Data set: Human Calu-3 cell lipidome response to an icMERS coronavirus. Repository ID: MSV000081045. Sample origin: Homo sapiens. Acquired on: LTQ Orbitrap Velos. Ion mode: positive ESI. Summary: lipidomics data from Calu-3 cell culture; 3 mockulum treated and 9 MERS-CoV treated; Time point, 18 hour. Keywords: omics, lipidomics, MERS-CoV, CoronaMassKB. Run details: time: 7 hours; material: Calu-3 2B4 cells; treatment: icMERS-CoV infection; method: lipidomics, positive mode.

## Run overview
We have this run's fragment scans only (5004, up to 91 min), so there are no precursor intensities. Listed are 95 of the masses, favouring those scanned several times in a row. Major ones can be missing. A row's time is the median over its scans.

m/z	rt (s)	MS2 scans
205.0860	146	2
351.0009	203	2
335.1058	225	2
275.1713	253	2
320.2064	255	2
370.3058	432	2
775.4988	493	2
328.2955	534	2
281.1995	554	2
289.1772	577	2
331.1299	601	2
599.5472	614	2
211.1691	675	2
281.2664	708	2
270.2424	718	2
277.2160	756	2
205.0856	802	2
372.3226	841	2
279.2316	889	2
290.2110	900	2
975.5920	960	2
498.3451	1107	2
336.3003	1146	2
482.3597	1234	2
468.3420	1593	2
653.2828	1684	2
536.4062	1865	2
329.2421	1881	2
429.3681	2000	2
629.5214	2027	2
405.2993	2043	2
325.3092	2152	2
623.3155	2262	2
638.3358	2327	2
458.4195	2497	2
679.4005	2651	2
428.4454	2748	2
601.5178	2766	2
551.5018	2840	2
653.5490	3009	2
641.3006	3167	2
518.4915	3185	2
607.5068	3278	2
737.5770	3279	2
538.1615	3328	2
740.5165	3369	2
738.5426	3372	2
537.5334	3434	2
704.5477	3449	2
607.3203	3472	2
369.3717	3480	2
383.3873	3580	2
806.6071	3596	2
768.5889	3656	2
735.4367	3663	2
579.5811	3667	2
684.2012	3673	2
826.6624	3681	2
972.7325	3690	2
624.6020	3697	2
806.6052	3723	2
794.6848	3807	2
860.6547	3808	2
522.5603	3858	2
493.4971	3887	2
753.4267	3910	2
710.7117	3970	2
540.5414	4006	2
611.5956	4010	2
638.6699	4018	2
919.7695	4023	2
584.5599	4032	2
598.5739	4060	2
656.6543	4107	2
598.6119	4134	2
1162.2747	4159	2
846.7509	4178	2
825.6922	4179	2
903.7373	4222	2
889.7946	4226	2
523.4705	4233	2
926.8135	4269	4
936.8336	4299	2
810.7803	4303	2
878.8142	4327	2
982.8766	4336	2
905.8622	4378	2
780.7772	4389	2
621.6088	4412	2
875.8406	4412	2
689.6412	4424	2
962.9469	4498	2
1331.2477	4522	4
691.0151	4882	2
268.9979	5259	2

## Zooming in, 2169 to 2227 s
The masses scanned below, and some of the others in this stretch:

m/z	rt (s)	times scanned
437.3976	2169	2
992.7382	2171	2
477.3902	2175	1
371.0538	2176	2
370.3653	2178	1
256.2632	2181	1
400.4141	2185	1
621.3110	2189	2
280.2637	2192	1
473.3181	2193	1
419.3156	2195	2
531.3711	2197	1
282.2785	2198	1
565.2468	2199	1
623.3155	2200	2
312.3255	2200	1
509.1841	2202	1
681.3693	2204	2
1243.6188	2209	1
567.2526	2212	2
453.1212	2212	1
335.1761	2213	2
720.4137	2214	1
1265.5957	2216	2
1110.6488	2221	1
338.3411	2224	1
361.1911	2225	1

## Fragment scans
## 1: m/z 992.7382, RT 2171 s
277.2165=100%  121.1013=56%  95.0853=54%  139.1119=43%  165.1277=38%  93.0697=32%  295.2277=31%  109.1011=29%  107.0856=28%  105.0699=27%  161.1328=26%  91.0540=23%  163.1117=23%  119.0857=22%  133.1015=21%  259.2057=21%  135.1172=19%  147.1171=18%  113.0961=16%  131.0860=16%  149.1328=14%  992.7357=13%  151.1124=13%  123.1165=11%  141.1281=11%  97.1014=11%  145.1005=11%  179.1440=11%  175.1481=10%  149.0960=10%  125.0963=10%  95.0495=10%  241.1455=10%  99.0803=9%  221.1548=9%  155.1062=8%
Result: Best ion formula, uncertain: C57H102NO12+.
Peak assignments:
- 992.7357 C57H102NO12+ precursor
- 295.2277 C18H31O3+
- 277.2165 C18H29O2+
- 259.2057 C18H27O+
- 221.1548 C14H21O2+
- 179.1440 C12H19O+
- 175.1481 C13H19+
- 165.1277 C11H17O+
- 163.1117 C11H15O+
- 161.1328 C12H17+
- 155.1062 C9H15O2+
- 151.1124 C10H15O+
- 149.1328 C11H17+
- 149.0960 C10H13O+
- 147.1171 C11H15+
- 145.1005 C11H13+
- 141.1281 C9H17O+
- 139.1119 C9H15O+
- 135.1172 C10H15+
- 133.1015 C10H13+
- 131.0860 C10H11+
- 125.0963 C8H13O+
- 123.1165 C9H15+
- 121.1013 C9H13+
- 119.0857 C9H11+
- 113.0961 C7H13O+
- 109.1011 C8H13+
- 107.0856 C8H11+
- 105.0699 C8H9+
- 99.0803 C6H11O+
- 97.1014 C7H13+
- 95.0853 C7H11+
- 95.0495 C6H7O+
- 93.0697 C7H9+
- 91.0540 C7H7+

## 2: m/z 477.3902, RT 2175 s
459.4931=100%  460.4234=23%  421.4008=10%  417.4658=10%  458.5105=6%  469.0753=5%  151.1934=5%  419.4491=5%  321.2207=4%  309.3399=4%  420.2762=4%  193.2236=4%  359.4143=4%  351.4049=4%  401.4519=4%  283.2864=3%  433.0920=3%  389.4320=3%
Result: Best ion formula, uncertain: C28H54NaO4+. Another ion of the same compound would help confirm this.

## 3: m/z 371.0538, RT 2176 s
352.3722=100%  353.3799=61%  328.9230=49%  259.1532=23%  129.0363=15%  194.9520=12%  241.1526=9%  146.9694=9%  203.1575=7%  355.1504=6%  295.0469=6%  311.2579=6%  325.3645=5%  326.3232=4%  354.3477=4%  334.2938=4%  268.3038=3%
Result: Reads as metal adduct ion. This scan alone may not settle the call. Estimated probability 0.76.

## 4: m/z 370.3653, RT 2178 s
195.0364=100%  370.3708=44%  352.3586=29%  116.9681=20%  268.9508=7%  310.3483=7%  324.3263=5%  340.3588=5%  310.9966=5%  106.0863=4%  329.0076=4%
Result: Best ion formula, uncertain: C23H48NO2+. This scan alone may not settle the call.

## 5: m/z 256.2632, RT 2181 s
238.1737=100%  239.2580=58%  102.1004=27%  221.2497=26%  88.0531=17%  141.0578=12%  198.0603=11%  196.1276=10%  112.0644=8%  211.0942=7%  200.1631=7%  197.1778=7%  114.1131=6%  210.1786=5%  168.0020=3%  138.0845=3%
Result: Best ion formula, uncertain: C16H34NO+. This scan alone may not settle the call. Some main peaks are unassigned, so the spectrum may be mixed.

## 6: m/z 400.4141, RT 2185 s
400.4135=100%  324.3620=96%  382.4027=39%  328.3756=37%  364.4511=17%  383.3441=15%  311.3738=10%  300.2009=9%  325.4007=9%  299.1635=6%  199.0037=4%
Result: Best ion formula, uncertain: C25H54NO2+.

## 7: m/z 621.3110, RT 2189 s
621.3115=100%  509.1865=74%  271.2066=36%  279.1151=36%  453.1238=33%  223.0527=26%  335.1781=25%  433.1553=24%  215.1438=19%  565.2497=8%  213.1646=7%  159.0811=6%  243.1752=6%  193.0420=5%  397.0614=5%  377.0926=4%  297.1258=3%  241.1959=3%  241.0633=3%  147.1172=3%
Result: Likely formula C33H50O7P2 ([M+H]+, ion C33H51O7P2+). Estimated probability 0.96.
Peak assignments:
- 621.3115 C33H51O7P2+ precursor
- 565.2497 C29H43O7P2+ (loss of C4H8)
- 509.1865 C25H35O7P2+ (loss of C8H16)
- 453.1238 C21H27O7P2+ (loss of C12H24)
- 433.1553 C19H31O7P2+ (loss of C14H20)
- 397.0614 C17H19O7P2+
- 377.0926 C15H23O7P2+
- 335.1781 C19H28O3P+
- 297.1258 C15H22O4P+
- 279.1151 C15H20O3P+
- 271.2066 C19H27O+
- 243.1752 C17H23O+
- 241.1959 C18H25+
- 223.0527 C11H12O3P+
- 215.1438 C15H19O+
- 213.1646 C16H21+
- 159.0811 C11H11O+

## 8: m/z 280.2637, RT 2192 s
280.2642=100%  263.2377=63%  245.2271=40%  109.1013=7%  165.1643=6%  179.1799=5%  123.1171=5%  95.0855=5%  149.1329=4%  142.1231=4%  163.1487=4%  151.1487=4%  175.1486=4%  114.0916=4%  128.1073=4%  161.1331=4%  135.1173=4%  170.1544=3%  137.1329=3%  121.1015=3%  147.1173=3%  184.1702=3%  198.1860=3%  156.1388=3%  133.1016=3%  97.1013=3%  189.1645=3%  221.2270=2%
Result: Best ion formula, uncertain: C18H34NO+. Estimated probability 0.84.
Peak assignments:
- 280.2642 C18H34NO+ precursor
- 263.2377 C18H31O+ (loss of NH3)
- 245.2271 C18H29+ (loss of H2O + NH3)
- 198.1860 C12H24NO+ (loss of C6H10)
- 184.1702 C11H22NO+ (loss of C7H12)
- 179.1799 C13H23+ (loss of C5H11NO)
- 170.1544 C10H20NO+ (loss of C8H14)
- 165.1643 C12H21+ (loss of C6H13NO)
- 163.1487 C12H19+ (loss of C6H15NO)
- 156.1388 C9H18NO+ (loss of C9H16)
- 151.1487 C11H19+ (loss of C7H15NO)
- 149.1329 C11H17+ (loss of C7H17NO)
- 147.1173 C11H15+
- 142.1231 C8H16NO+ (loss of C10H18)
- 137.1329 C10H17+ (loss of C8H17NO)
- 135.1173 C10H15+ (loss of C8H19NO)
- 133.1016 C10H13+
- 128.1073 C7H14NO+ (loss of C11H20)
- 123.1171 C9H15+ (loss of C9H19NO)
- 121.1015 C9H13+ (loss of C9H21NO)
- 114.0916 C6H12NO+ (loss of C12H22)
- 109.1013 C8H13+ (loss of C10H21NO)
- 97.1013 C7H13+ (loss of C11H21NO)
- 95.0855 C7H11+ (loss of C11H23NO)

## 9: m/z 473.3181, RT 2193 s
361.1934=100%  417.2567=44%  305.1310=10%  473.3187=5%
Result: Likely formula C29H45O3P ([M+H]+, ion C29H46O3P+). Estimated probability 0.70.
Peak assignments:
- 473.3187 C29H46O3P+ precursor
- 417.2567 C25H38O3P+ (loss of C4H8)
- 361.1934 C21H30O3P+ (loss of C8H16)
- 305.1310 C17H22O3P+ (loss of C12H24)

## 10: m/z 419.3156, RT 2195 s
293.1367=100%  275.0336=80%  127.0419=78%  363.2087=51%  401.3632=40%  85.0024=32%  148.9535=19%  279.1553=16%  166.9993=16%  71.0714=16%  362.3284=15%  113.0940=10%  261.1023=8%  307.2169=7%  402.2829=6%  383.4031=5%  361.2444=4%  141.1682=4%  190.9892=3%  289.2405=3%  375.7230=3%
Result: Best ion formula, uncertain: C26H43O4+. This scan alone may not settle the call. Some main peaks are unassigned, so the spectrum may be mixed.

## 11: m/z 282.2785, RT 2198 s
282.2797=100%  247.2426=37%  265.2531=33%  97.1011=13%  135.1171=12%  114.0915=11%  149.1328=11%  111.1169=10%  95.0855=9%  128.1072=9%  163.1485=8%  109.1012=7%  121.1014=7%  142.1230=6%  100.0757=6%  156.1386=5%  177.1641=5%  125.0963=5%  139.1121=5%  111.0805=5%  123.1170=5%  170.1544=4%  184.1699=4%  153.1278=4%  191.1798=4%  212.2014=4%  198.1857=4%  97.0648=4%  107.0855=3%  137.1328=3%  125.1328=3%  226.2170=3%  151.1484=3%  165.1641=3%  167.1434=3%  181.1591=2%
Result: Tentatively the lipid FA 18:1 amide (C18H35NO, [M+H]+). Estimated probability 0.61.
Peak assignments:
- 282.2797 C18H36NO+ precursor
- 265.2531 C18H33O+ (loss of NH3)
- 247.2426 C18H31+ (loss of H2O + NH3)
- 226.2170 C14H28NO+ (loss of C4H8)
- 212.2014 C13H26NO+ (loss of C5H10)
- 198.1857 C12H24NO+ (loss of C6H12)
- 184.1699 C11H22NO+ (loss of C7H14)
- 181.1591 C12H21O+ (loss of C6H15N)
- 170.1544 C10H20NO+ (loss of C8H16)
- 167.1434 C11H19O+ (loss of C7H17N)
- 165.1641 C12H21+ (loss of C6H15NO)
- 156.1386 C9H18NO+ (loss of C9H18)
- 153.1278 C10H17O+ (loss of C8H19N)
- 151.1484 C11H19+ (loss of C7H17NO)
- 149.1328 C11H17+
- 142.1230 C8H16NO+ (loss of C10H20)
- 139.1121 C9H15O+ (loss of C9H21N)
- 137.1328 C10H17+ (loss of C8H19NO)
- 135.1171 C10H15+
- 128.1072 C7H14NO+ (loss of C11H22)
- 125.1328 C9H17+ (loss of C9H19NO)
- 125.0963 C8H13O+ (loss of C10H23N)
- 123.1170 C9H15+ (loss of C9H21NO)
- 121.1014 C9H13+
- 114.0915 C6H12NO+ (loss of C12H24)
- 111.1169 C8H15+ (loss of C10H21NO)
- 111.0805 C7H11O+ (loss of C11H25N)
- 109.1012 C8H13+ (loss of C10H23NO)
- 107.0855 C8H11+
- 100.0757 C5H10NO+ (loss of C13H26)
- 97.1011 C7H13+ (loss of C11H23NO)
- 97.0648 C6H9O+ (loss of C12H27N)
- 95.0855 C7H11+ (loss of C11H25NO)

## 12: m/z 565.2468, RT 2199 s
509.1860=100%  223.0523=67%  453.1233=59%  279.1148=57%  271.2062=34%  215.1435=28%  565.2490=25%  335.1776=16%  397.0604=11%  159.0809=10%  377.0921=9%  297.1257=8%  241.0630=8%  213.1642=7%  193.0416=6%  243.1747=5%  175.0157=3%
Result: Best ion formula, uncertain: C29H43O7P2+. Estimated probability 0.58.
Peak assignments:
- 565.2490 C29H43O7P2+ precursor
- 509.1860 C25H35O7P2+ (loss of C4H8)
- 453.1233 C21H27O7P2+ (loss of C8H16)
- 397.0604 C17H19O7P2+ (loss of C12H24)
- 377.0921 C15H23O7P2+ (loss of C14H20)
- 335.1776 C19H28O3P+
- 297.1257 C15H22O4P+
- 279.1148 C15H20O3P+
- 271.2062 C19H27O+
- 243.1747 C17H23O+
- 241.0630 C11H14O4P+
- 223.0523 C11H12O3P+
- 215.1435 C15H19O+
- 213.1642 C16H21+
- 159.0809 C11H11O+

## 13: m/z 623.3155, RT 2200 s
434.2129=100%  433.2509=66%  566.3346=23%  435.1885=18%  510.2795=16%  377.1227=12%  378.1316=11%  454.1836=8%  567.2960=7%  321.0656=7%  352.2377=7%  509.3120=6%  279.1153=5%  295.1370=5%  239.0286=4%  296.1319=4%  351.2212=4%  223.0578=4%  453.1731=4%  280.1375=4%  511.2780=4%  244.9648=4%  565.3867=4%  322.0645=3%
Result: Likely formula C33H50O7P2 ([M+H]+, ion C33H51O7P2+). The selected precursor is its M+2 isotope peak. Estimated probability 0.76.

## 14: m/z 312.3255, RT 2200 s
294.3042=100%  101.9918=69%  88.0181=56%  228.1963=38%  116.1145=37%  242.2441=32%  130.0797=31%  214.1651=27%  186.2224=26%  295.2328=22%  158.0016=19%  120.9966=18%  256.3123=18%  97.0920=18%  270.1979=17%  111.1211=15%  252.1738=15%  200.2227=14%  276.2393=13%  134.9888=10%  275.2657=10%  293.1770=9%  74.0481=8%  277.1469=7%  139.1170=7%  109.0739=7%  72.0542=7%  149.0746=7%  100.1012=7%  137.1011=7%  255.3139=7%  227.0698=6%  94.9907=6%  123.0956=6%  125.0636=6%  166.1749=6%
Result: Best ion formula, uncertain: C20H42NO+.

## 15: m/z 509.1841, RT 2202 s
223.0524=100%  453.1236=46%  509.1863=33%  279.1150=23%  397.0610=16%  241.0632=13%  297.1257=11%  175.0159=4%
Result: Reads as metal adduct ion. Estimated probability 0.66.

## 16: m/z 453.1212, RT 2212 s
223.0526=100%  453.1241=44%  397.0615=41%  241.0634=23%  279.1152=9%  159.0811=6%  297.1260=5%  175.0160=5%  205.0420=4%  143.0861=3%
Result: Neutral losses: C4H8 to 397.0615. Candidate ion formulas, none certain: C21H27O7P2+, score 0.29. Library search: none.

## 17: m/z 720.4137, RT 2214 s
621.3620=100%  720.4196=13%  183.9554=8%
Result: Candidate ion formulas, none certain: C39H62NO9S+, score 0.08. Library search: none.

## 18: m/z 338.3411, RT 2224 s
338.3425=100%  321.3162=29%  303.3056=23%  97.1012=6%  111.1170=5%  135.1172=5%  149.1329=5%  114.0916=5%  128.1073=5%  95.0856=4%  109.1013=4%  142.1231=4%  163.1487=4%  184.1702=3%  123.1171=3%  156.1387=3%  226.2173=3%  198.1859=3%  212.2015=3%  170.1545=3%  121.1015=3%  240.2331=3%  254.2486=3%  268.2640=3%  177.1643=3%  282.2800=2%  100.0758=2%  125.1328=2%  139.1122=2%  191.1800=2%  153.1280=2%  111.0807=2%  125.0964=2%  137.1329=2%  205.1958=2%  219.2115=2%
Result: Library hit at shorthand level: FA 22:1 amide | C22H43NO | [M+H]+. The chain is known only by its carbons and double bonds.
Peak assignments:
- 338.3425 C22H44NO+ precursor
- 321.3162 C22H41O+ (loss of NH3)
- 303.3056 C22H39+ (loss of H2O + NH3)
- 282.2800 C18H36NO+ (loss of C4H8)
- 268.2640 C17H34NO+ (loss of C5H10)
- 254.2486 C16H32NO+ (loss of C6H12)
- 240.2331 C15H30NO+ (loss of C7H14)
- 226.2173 C14H28NO+ (loss of C8H16)
- 212.2015 C13H26NO+ (loss of C9H18)
- 198.1859 C12H24NO+ (loss of C10H20)
- 184.1702 C11H22NO+ (loss of C11H22)
- 177.1643 C13H21+
- 170.1545 C10H20NO+ (loss of C12H24)
- 163.1487 C12H19+
- 156.1387 C9H18NO+ (loss of C13H26)
- 153.1280 C10H17O+ (loss of C12H27N)
- 149.1329 C11H17+
- 142.1231 C8H16NO+ (loss of C14H28)
- 139.1122 C9H15O+ (loss of C13H29N)
- 137.1329 C10H17+
- 135.1172 C10H15+
- 128.1073 C7H14NO+
- 125.1328 C9H17+
- 123.1171 C9H15+
- 121.1015 C9H13+
- 114.0916 C6H12NO+
- 111.1170 C8H15+
- 109.1013 C8H13+
- 97.1012 C7H13+

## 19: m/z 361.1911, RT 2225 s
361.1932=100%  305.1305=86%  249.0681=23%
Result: Best ion formula, uncertain: C21H30O3P+. Estimated probability 0.63. Class: Benzene and substituted derivatives.
Peak assignments:
- 361.1932 C21H30O3P+ precursor
- 305.1305 C17H22O3P+ (loss of C4H8)
- 249.0681 C13H14O3P+ (loss of C8H16)
Chance of each structure for C21H29O3P [M+H]+:
- CC(C)(C)c1ccc(OP(C)(=O)Oc2ccc(C(C)(C)C)cc2)cc1, p=0.19
- CC(C)(C)c1ccccc1OP(C)(=O)Oc1ccccc1C(C)(C)C (in silico), p=0.03
- not listed, p=0.78

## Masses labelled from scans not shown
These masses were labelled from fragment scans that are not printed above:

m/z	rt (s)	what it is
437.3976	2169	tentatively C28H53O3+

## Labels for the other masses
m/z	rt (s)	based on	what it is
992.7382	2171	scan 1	tentatively C57H102NO12+
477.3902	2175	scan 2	tentatively C28H54NaO4+
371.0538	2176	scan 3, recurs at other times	probably a metal adduct ion (perhaps background, or a peak's tail)
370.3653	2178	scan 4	tentatively C23H48NO2+
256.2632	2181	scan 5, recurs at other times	tentatively C16H34NO+ (the spectrum may be mixed) (perhaps background, or a peak's tail)
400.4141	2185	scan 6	tentatively C25H54NO2+
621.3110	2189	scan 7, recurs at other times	probably C33H50O7P2 [M+H]+ (perhaps background, or a peak's tail)
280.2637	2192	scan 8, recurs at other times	tentatively C18H34NO+ (perhaps background, or a peak's tail)
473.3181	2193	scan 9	probably C29H45O3P [M+H]+
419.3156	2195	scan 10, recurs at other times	tentatively C26H43O4+ (the spectrum may be mixed) (perhaps background, or a peak's tail)
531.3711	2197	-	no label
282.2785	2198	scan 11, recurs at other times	tentatively FA 18:1 amide, C18H35NO [M+H]+, usually a lab contaminant (perhaps background, or a peak's tail)
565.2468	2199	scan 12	tentatively C29H43O7P2+
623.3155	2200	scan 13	perhaps an isotope peak of C33H51O7P2+
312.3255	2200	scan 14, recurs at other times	tentatively C20H42NO+ (perhaps background, or a peak's tail)
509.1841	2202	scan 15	probably a metal adduct ion
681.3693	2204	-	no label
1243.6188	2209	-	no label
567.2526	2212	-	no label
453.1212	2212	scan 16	no label
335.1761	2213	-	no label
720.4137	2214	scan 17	no label
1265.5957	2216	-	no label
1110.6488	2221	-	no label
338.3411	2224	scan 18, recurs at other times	putatively FA 22:1 amide, C22H43NO [M+H]+, usually a lab contaminant (perhaps background, or a peak's tail)
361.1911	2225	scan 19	tentatively C21H30O3P+